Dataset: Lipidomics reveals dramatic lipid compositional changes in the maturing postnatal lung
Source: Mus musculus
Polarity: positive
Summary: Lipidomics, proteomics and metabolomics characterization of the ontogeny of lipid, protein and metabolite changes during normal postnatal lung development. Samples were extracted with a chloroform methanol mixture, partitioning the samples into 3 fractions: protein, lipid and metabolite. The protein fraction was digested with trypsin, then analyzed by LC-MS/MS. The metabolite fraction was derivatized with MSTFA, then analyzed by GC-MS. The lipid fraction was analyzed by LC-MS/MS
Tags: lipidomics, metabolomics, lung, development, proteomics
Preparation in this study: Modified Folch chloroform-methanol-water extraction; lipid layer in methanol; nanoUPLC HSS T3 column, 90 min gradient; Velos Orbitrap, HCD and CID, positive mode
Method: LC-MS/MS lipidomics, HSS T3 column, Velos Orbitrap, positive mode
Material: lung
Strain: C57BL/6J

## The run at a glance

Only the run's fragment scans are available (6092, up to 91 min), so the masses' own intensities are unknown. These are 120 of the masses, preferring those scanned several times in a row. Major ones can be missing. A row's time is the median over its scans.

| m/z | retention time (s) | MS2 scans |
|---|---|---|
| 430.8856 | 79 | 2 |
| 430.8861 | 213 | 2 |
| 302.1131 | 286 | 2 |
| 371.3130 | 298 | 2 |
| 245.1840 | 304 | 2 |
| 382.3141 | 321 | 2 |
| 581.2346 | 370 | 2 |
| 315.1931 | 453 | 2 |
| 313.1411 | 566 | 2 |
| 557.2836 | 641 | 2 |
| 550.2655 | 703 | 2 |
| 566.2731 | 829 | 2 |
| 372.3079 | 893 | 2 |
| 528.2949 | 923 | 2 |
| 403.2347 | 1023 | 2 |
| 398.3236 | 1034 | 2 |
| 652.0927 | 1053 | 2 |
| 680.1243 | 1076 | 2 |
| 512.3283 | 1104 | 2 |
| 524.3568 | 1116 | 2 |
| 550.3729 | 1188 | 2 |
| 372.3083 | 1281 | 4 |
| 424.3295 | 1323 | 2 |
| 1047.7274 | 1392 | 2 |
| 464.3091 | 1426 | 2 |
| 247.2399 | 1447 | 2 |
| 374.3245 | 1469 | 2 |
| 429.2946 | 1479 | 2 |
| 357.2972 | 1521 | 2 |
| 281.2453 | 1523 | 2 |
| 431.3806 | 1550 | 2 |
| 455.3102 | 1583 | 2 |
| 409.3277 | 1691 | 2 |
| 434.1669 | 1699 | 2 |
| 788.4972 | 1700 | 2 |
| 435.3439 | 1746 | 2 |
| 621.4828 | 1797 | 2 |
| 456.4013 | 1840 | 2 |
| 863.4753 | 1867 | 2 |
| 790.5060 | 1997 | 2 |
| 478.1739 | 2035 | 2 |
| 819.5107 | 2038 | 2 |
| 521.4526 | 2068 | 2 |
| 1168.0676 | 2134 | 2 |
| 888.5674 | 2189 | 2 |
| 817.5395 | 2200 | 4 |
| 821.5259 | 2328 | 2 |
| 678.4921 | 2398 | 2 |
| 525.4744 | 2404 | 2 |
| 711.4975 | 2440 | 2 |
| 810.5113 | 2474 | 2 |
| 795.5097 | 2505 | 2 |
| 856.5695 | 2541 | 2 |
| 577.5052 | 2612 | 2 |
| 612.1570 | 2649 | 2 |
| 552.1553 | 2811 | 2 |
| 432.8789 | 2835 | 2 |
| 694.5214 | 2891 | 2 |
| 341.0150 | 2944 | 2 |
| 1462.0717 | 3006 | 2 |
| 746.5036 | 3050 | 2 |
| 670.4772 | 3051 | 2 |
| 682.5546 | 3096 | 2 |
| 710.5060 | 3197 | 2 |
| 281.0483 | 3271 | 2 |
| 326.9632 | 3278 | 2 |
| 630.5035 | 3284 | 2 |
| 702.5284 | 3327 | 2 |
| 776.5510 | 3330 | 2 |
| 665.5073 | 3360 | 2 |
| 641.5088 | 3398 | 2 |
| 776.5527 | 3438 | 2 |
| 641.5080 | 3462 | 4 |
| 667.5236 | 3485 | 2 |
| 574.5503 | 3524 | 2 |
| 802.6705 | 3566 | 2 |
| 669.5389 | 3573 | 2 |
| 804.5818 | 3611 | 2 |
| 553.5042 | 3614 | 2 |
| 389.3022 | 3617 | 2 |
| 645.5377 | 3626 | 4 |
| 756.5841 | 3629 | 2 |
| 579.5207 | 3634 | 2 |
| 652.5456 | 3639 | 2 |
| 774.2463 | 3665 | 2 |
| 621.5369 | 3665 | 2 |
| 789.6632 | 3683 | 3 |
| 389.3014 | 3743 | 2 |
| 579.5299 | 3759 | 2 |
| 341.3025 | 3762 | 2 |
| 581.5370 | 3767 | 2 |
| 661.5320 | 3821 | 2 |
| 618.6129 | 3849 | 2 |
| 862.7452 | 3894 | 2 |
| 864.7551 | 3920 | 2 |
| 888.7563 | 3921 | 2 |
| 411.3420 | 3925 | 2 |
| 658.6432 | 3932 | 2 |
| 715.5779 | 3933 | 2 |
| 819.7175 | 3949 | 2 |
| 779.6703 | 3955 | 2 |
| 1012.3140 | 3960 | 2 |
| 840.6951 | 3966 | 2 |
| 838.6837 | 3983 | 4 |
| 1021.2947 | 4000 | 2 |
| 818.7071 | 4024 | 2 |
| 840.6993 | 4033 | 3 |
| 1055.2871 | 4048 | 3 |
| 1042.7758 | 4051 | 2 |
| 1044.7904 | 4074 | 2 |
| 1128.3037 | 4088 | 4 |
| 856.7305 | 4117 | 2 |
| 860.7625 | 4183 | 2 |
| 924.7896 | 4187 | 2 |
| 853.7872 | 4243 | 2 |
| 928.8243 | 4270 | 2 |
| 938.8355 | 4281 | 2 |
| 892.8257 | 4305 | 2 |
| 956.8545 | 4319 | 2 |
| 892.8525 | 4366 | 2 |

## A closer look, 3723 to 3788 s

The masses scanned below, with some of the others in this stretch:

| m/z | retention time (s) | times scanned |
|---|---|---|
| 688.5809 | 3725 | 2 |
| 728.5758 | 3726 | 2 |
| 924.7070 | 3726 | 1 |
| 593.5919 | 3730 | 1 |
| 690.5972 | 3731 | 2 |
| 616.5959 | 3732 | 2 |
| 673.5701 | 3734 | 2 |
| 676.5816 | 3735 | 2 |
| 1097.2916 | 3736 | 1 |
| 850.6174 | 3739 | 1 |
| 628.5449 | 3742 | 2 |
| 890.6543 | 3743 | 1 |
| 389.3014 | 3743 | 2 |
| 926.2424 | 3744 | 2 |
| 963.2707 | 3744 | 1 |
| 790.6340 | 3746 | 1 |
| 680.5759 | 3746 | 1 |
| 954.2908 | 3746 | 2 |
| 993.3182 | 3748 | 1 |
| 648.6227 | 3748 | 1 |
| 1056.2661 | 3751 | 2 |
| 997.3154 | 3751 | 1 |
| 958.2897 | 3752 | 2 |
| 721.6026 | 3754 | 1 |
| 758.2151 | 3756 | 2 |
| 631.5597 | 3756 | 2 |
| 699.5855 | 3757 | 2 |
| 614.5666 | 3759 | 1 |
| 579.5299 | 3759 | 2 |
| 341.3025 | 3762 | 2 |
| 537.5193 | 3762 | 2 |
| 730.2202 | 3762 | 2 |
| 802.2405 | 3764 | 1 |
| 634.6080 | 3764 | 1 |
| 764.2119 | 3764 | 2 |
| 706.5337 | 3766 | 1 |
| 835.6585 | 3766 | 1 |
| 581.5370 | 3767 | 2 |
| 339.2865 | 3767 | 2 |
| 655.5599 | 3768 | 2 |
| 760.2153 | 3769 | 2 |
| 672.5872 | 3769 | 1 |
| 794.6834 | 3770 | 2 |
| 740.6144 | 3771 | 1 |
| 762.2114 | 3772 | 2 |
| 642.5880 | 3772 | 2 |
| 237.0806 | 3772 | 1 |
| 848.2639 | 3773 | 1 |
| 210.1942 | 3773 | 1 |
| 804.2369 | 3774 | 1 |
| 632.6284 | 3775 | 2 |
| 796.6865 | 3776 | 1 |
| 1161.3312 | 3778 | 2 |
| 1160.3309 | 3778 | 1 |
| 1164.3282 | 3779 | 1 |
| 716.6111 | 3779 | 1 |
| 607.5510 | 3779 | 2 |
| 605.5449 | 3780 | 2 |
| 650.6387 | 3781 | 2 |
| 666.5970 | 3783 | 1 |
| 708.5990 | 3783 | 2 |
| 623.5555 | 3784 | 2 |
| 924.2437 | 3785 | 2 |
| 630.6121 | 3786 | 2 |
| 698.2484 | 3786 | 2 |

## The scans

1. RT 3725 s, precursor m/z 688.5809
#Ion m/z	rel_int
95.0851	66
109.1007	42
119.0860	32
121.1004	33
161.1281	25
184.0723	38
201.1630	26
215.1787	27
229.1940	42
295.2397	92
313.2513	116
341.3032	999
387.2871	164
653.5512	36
[M+NH4]+ of DG 18:0_22:5, C43H74O5 (rule-based lipid annotation).
Fragment ions:
- 95.0851 = C7H11+
- 109.1007 = C8H13+
- 229.1940 = C17H25+
- 295.2397 = C22H31+
- 313.2513 = C22H33O+
- 341.3032 = C21H41O3+
- 387.2871 = C25H39O3+

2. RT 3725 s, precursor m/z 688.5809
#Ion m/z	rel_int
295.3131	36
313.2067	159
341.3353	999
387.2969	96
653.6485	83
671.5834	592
Ion formula probably C43H78NO5+. Some main peaks are unassigned, so the spectrum may be mixed.

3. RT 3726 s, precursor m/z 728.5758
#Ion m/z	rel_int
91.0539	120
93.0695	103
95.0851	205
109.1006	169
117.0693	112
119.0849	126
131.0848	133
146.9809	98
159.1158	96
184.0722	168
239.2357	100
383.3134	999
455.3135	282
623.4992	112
Ion formula probably C45H78NO6+.
Fragment ions:
- 91.0539 = C7H7+
- 93.0695 = C7H9+
- 95.0851 = C7H11+
- 109.1006 = C8H13+
- 117.0693 = C9H9+
- 119.0849 = C9H11+
- 131.0848 = C10H11+
- 159.1158 = C12H15+
- 239.2357 = C16H31O+
- 383.3134 = C23H43O4+
- 455.3135 = C29H43O4+
- 623.4992 = C41H67O4+

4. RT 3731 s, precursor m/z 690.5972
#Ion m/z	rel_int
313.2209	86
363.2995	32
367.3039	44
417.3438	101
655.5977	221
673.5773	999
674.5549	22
Ion formula probably C43H80NO5+.

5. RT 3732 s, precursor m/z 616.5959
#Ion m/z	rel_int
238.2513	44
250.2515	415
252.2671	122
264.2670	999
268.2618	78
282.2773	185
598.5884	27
[M+H-H2O]+ of Cer 41:2;O2, C41H79NO3 (rule-based lipid annotation).
Fragment ions:
- 238.2513 = C16H32N+
- 250.2515 = C17H32N+
- 252.2671 = C17H34N+
- 264.2670 = C18H34N+
- 268.2618 = C17H34NO+
- 282.2773 = C18H36NO+

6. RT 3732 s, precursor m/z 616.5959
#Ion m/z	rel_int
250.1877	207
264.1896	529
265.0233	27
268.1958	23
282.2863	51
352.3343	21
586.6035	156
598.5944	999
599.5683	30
Ion formula C41H78NO2+; adduct and structure open. This scan alone may not settle the call.

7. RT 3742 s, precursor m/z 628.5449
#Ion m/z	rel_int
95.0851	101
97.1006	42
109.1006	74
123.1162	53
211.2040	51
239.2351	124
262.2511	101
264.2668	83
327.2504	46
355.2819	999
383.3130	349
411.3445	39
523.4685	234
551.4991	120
Ion C37H74NO6+, likely [M+NH4]+ of C37H70O6; structure open. (p = 0.97).
Fragment ions:
- 95.0851 = C7H11+
- 97.1006 = C7H13+
- 109.1006 = C8H13+
- 123.1162 = C9H15+
- 211.2040 = C14H27O+
- 239.2351 = C16H31O+
- 262.2511 = C18H32N+
- 264.2668 = C18H34N+
- 327.2504 = C19H35O4+
- 355.2819 = C21H39O4+
- 383.3130 = C23H43O4+
- 523.4685 = C33H63O4+
- 551.4991 = C35H67O4+ (loss of C2H7NO2)

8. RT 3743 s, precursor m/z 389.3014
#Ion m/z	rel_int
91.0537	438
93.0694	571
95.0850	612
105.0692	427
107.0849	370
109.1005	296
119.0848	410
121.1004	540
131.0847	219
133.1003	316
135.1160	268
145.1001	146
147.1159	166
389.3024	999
Ion formula C25H41O3+; adduct and structure open. (p = 1.00).
Fragment ions:
- 91.0537 = C7H7+
- 93.0694 = C7H9+
- 95.0850 = C7H11+
- 105.0692 = C8H9+
- 107.0849 = C8H11+
- 109.1005 = C8H13+
- 119.0848 = C9H11+
- 121.1004 = C9H13+
- 131.0847 = C10H11+
- 133.1003 = C10H13+
- 135.1160 = C10H15+
- 145.1001 = C11H13+
- 147.1159 = C11H15+
- 389.3024 = C25H41O3+ (precursor)

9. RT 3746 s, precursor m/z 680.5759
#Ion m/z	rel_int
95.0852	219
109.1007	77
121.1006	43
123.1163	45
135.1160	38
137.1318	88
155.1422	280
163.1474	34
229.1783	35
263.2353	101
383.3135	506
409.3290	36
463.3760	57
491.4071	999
triacylglycerol; TG 38:2; C41H74O6; [M+NH4]+.
Fragment ions:
- 95.0852 = C7H11+
- 109.1007 = C8H13+
- 121.1006 = C9H13+
- 123.1163 = C9H15+
- 137.1318 = C10H17+
- 155.1422 = C10H19O+
- 263.2353 = C18H31O+
- 383.3135 = C23H43O4+
- 463.3760 = C29H51O4+
- 491.4071 = C31H55O4+

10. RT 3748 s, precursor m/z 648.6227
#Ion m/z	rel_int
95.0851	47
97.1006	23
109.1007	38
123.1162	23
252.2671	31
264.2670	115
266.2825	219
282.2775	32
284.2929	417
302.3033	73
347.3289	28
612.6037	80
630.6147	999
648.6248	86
Tentatively the lipid Cer 42:2;O2 (C42H81NO3, [M+H]+). (p = 0.57).
Fragment ions:
- 95.0851 = C7H11+
- 264.2670 = C18H34N+
- 266.2825 = C18H36N+
- 284.2929 = C18H38NO+
- 302.3033 = C18H40NO2+
- 612.6037 = C42H78NO+ (loss of 2 H2O)
- 630.6147 = C42H80NO2+ (loss of H2O)
- 648.6248 = C42H82NO3+ (precursor)

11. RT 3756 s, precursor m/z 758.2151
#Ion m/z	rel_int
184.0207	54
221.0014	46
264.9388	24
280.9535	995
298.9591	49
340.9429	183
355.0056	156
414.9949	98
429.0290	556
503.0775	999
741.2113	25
Reads as siloxane background ion. This scan alone may not settle the call. (p = 0.93)

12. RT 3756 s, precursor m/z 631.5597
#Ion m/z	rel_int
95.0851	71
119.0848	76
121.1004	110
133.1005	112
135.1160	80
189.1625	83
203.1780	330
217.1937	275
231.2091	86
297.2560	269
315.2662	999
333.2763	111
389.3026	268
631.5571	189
Ion formula C41H75O4+; adduct and structure open. (p = 0.93). Class: Glycerolipids.
Fragment ions:
- 95.0851 = C7H11+
- 119.0848 = C9H11+
- 121.1004 = C9H13+
- 133.1005 = C10H13+
- 135.1160 = C10H15+
- 189.1625 = C14H21+
- 203.1780 = C15H23+
- 217.1937 = C16H25+
- 231.2091 = C17H27+
- 297.2560 = C22H33+
- 315.2662 = C22H35O+
- 333.2763 = C22H37O2+
- 389.3026 = C25H41O3+
- 631.5571 = C41H75O4+ (precursor)

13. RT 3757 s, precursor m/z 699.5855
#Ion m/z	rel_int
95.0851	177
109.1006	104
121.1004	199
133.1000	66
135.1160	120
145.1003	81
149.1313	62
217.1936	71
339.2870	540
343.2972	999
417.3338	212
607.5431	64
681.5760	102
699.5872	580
Ion C45H79O5+, likely [M+H]+ of C45H78O5; structure open. (p = 0.99).
Fragment ions:
- 95.0851 = C7H11+
- 109.1006 = C8H13+
- 121.1004 = C9H13+
- 133.1000 = C10H13+
- 135.1160 = C10H15+
- 145.1003 = C11H13+
- 149.1313 = C11H17+
- 217.1936 = C16H25+
- 339.2870 = C21H39O3+
- 343.2972 = C24H39O+
- 417.3338 = C27H45O3+
- 607.5431 = C42H71O2+ (loss of C3H8O3)
- 681.5760 = C45H77O4+ (loss of H2O)
- 699.5872 = C45H79O5+ (precursor)

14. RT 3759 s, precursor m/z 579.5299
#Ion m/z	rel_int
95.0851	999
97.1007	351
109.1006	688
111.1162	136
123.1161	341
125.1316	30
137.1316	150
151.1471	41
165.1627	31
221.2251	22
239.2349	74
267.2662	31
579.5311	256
Ion formula C37H71O4+; adduct and structure open. (p = 1.00).
Fragment ions:
- 95.0851 = C7H11+
- 97.1007 = C7H13+
- 109.1006 = C8H13+
- 111.1162 = C8H15+
- 123.1161 = C9H15+
- 137.1316 = C10H17+
- 151.1471 = C11H19+
- 239.2349 = C16H31O+
- 579.5311 = C37H71O4+ (precursor)

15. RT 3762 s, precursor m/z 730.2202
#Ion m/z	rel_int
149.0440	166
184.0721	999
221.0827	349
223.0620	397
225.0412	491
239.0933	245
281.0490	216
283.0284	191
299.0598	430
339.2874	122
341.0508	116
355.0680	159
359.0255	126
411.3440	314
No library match. No confident formula.

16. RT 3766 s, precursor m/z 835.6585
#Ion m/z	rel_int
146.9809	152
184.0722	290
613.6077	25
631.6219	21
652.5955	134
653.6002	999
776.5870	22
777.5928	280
[M+Na]+ of SM 42:2;O2, C47H93N2O6P. (p = 0.98).
Fragment ions:
- 146.9809 = C2H5NaO4P+
- 652.5955 = C42H79NNaO2+

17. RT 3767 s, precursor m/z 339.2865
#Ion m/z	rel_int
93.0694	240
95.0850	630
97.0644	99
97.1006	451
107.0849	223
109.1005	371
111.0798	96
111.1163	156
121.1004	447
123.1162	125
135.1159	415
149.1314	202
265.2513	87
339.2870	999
Ion formula C21H39O3+; adduct and structure open. (p = 1.00).
Fragment ions:
- 93.0694 = C7H9+
- 95.0850 = C7H11+
- 97.0644 = C6H9O+
- 97.1006 = C7H13+
- 107.0849 = C8H11+
- 109.1005 = C8H13+
- 111.0798 = C7H11O+
- 111.1163 = C8H15+
- 121.1004 = C9H13+
- 123.1162 = C9H15+
- 135.1159 = C10H15+
- 149.1314 = C11H17+
- 265.2513 = C18H33O+ (loss of C3H6O2)
- 339.2870 = C21H39O3+ (precursor)

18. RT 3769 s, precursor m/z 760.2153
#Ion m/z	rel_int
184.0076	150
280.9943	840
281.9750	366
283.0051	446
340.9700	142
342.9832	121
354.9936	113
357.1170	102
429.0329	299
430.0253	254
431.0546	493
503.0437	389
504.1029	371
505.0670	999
Reads as siloxane background ion. This scan alone may not settle the call. (p = 0.93)

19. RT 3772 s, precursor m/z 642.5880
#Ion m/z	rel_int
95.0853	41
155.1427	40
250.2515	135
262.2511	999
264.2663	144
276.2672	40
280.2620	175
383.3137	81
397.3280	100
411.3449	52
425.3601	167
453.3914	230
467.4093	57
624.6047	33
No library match. Tentative formulas, best first: C41H76N3O2+ 0.14.

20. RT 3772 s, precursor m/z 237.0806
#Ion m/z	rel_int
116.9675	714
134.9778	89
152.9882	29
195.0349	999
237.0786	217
Reads as inorganic or metal-containing ion. (p = 0.93)

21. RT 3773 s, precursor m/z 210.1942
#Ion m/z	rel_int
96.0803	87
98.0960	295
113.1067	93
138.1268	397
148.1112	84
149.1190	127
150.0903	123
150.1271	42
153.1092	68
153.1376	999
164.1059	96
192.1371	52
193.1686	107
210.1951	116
Ion C12H24N3+, likely [M+H]+ of C12H23N3; structure open. (p = 0.85).
Fragment ions:
- 96.0803 = C6H10N+
- 98.0960 = C6H12N+
- 113.1067 = C6H13N2+ (loss of C6H11N)
- 138.1268 = C9H16N+ (loss of C3H8N2)
- 149.1190 = C10H15N+•
- 150.1271 = C10H16N+ (loss of C2H8N2)
- 153.1376 = C9H17N2+ (loss of C3H7N)
- 193.1686 = C12H21N2+ (loss of NH3)
- 210.1951 = C12H24N3+ (precursor)

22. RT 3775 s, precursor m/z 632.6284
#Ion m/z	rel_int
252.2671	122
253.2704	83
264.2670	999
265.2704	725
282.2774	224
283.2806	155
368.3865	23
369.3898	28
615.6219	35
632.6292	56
Cer 18:1;O2/24:0, C42H83NO3, [M+H-H2O]+; ceramide by its class-specific fragments.
Fragment ions:
- 252.2671 = C17H34N+
- 264.2670 = C18H34N+
- 282.2774 = C18H36NO+
- 632.6292 = C42H82NO2+ (precursor)

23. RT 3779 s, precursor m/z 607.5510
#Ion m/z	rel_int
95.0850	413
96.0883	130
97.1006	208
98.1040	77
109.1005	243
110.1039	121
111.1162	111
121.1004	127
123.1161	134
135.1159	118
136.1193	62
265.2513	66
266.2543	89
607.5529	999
Ion formula probably C39H73O4+.

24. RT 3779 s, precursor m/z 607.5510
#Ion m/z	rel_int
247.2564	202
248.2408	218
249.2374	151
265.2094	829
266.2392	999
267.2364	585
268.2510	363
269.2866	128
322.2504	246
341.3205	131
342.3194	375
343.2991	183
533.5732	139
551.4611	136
Ion formula probably C39H73O4+. The selected precursor is its M+2 isotope peak.

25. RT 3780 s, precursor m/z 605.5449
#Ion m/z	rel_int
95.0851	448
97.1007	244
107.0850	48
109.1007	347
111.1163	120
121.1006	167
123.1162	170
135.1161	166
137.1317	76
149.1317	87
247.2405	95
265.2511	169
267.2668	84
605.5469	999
Ion C39H73O4+, likely [M+H-H2O]+ of C39H74O5; structure open. (p = 0.95).
Fragment ions:
- 95.0851 = C7H11+
- 97.1007 = C7H13+
- 107.0850 = C8H11+
- 109.1007 = C8H13+
- 111.1163 = C8H15+
- 121.1006 = C9H13+
- 123.1162 = C9H15+
- 135.1161 = C10H15+
- 137.1317 = C10H17+
- 149.1317 = C11H17+
- 247.2405 = C18H31+
- 265.2511 = C18H33O+
- 267.2668 = C18H35O+
- 605.5469 = C39H73O4+ (precursor)

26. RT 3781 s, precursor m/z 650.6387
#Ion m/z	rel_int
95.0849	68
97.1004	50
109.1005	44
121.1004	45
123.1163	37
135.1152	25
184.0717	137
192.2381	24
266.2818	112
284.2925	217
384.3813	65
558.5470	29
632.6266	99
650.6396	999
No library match. No confident formula. By mass alone: 123.1163 C9H15+, 121.1004 C9H13+, 109.1005 C8H13+, 97.1004 C7H13+, 95.0849 C7H11+.

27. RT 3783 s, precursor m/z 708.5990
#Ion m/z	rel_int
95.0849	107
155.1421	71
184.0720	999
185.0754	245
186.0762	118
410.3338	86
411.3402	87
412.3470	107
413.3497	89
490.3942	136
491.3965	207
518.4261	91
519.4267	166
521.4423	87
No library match. No confident formula. By mass alone: 155.1421 C10H19O+, 95.0849 C7H11+.

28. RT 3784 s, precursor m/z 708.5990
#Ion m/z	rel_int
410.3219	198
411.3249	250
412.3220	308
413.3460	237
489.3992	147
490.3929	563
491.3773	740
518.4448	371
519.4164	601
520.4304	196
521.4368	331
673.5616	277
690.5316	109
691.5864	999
Ion formula probably C43H80NO6+. The selected precursor is its M+2 isotope peak.

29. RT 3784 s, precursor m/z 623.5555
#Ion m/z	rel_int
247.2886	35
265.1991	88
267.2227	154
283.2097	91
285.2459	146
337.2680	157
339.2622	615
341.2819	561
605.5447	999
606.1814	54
Ion C39H75O5+, likely [M+H]+ of C39H74O5; structure open. (p = 0.98). Class: Glycerolipids.
Fragment ions:
- 265.1991 = C13H29O5+
- 341.2819 = C24H37O+
- 605.5447 = C39H73O4+ (loss of H2O)

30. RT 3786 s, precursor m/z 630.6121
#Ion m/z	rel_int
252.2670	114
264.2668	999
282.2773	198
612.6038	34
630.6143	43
Cer 18:1;O2/24:1, C42H81NO3, [M+H-H2O]+; ceramide by its class-specific fragments.
Fragment ions:
- 252.2670 = C17H34N+
- 264.2668 = C18H34N+
- 282.2773 = C18H36NO+
- 630.6143 = C42H80NO2+ (precursor)

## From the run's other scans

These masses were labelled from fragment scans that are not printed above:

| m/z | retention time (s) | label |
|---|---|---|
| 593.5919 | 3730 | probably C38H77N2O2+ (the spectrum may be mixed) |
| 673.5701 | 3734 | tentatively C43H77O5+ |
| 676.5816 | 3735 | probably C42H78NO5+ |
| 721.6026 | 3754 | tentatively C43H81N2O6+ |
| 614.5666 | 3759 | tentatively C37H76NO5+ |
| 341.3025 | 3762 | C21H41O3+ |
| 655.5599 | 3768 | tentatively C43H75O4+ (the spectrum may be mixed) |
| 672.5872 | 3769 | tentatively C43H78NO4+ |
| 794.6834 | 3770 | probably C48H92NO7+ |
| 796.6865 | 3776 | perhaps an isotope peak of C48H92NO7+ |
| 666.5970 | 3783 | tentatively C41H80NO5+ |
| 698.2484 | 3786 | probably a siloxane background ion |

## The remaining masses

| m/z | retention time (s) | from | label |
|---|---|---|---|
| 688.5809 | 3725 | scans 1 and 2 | DG 18:0_22:5, C43H74O5 [M+NH4]+ |
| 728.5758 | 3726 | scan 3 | tentatively C45H78NO6+ |
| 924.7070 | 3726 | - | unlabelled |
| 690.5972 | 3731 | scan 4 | tentatively C43H80NO5+ |
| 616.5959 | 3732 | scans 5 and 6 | Cer 41:2;O2, C41H79NO3 [M+H-H2O]+ |
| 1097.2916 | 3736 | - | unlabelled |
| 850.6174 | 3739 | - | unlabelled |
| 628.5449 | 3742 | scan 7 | probably C37H70O6 [M+NH4]+ |
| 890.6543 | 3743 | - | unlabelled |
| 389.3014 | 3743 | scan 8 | C25H41O3+ |
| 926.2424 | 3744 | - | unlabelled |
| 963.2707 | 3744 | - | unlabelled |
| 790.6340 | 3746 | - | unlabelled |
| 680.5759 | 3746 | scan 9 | TG 38:2, C41H74O6 [M+NH4]+ |
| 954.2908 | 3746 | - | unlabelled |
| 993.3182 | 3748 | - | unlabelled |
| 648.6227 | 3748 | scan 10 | tentatively Cer 42:2;O2, C42H81NO3 [M+H]+ |
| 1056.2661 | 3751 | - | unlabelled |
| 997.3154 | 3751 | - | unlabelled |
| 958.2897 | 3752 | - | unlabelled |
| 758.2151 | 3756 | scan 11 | probably a siloxane background ion |
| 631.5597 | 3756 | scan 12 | C41H75O4+ |
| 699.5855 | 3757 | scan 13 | probably C45H78O5 [M+H]+ |
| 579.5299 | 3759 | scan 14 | C37H71O4+ |
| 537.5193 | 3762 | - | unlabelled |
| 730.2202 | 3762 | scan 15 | unlabelled |
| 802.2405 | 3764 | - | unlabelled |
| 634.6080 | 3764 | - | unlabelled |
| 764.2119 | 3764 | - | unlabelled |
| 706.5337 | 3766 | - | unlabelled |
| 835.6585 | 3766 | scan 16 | SM 42:2;O2, C47H93N2O6P [M+Na]+ |
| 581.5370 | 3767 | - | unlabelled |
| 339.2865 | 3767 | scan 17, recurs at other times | C21H39O3+ (perhaps background, or a peak's tail) |
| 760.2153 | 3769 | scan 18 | probably a siloxane background ion |
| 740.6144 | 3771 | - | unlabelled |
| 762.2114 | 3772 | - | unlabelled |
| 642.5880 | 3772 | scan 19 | unlabelled |
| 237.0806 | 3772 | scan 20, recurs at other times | probably an inorganic or metal-containing ion (perhaps background, or a peak's tail) |
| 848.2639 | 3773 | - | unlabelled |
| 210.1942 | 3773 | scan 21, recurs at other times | probably C12H23N3 [M+H]+ (perhaps background, or a peak's tail) |
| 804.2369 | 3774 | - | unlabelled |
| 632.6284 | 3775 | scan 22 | Cer 18:1;O2/24:0, C42H83NO3 [M+H-H2O]+ |
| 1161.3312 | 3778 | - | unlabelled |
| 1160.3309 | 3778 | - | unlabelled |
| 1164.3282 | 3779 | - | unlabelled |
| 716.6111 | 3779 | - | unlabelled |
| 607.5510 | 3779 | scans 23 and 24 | perhaps an isotope peak of C39H73O4+ |
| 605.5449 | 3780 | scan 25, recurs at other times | probably C39H74O5 [M+H-H2O]+ (perhaps background, or a peak's tail) |
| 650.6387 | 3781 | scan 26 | unlabelled |
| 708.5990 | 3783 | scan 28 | perhaps an isotope peak of C43H80NO6+ |
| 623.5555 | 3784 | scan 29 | probably C39H74O5 [M+H]+ |
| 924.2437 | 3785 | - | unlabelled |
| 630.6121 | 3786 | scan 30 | Cer 18:1;O2/24:1, C42H81NO3 [M+H-H2O]+ |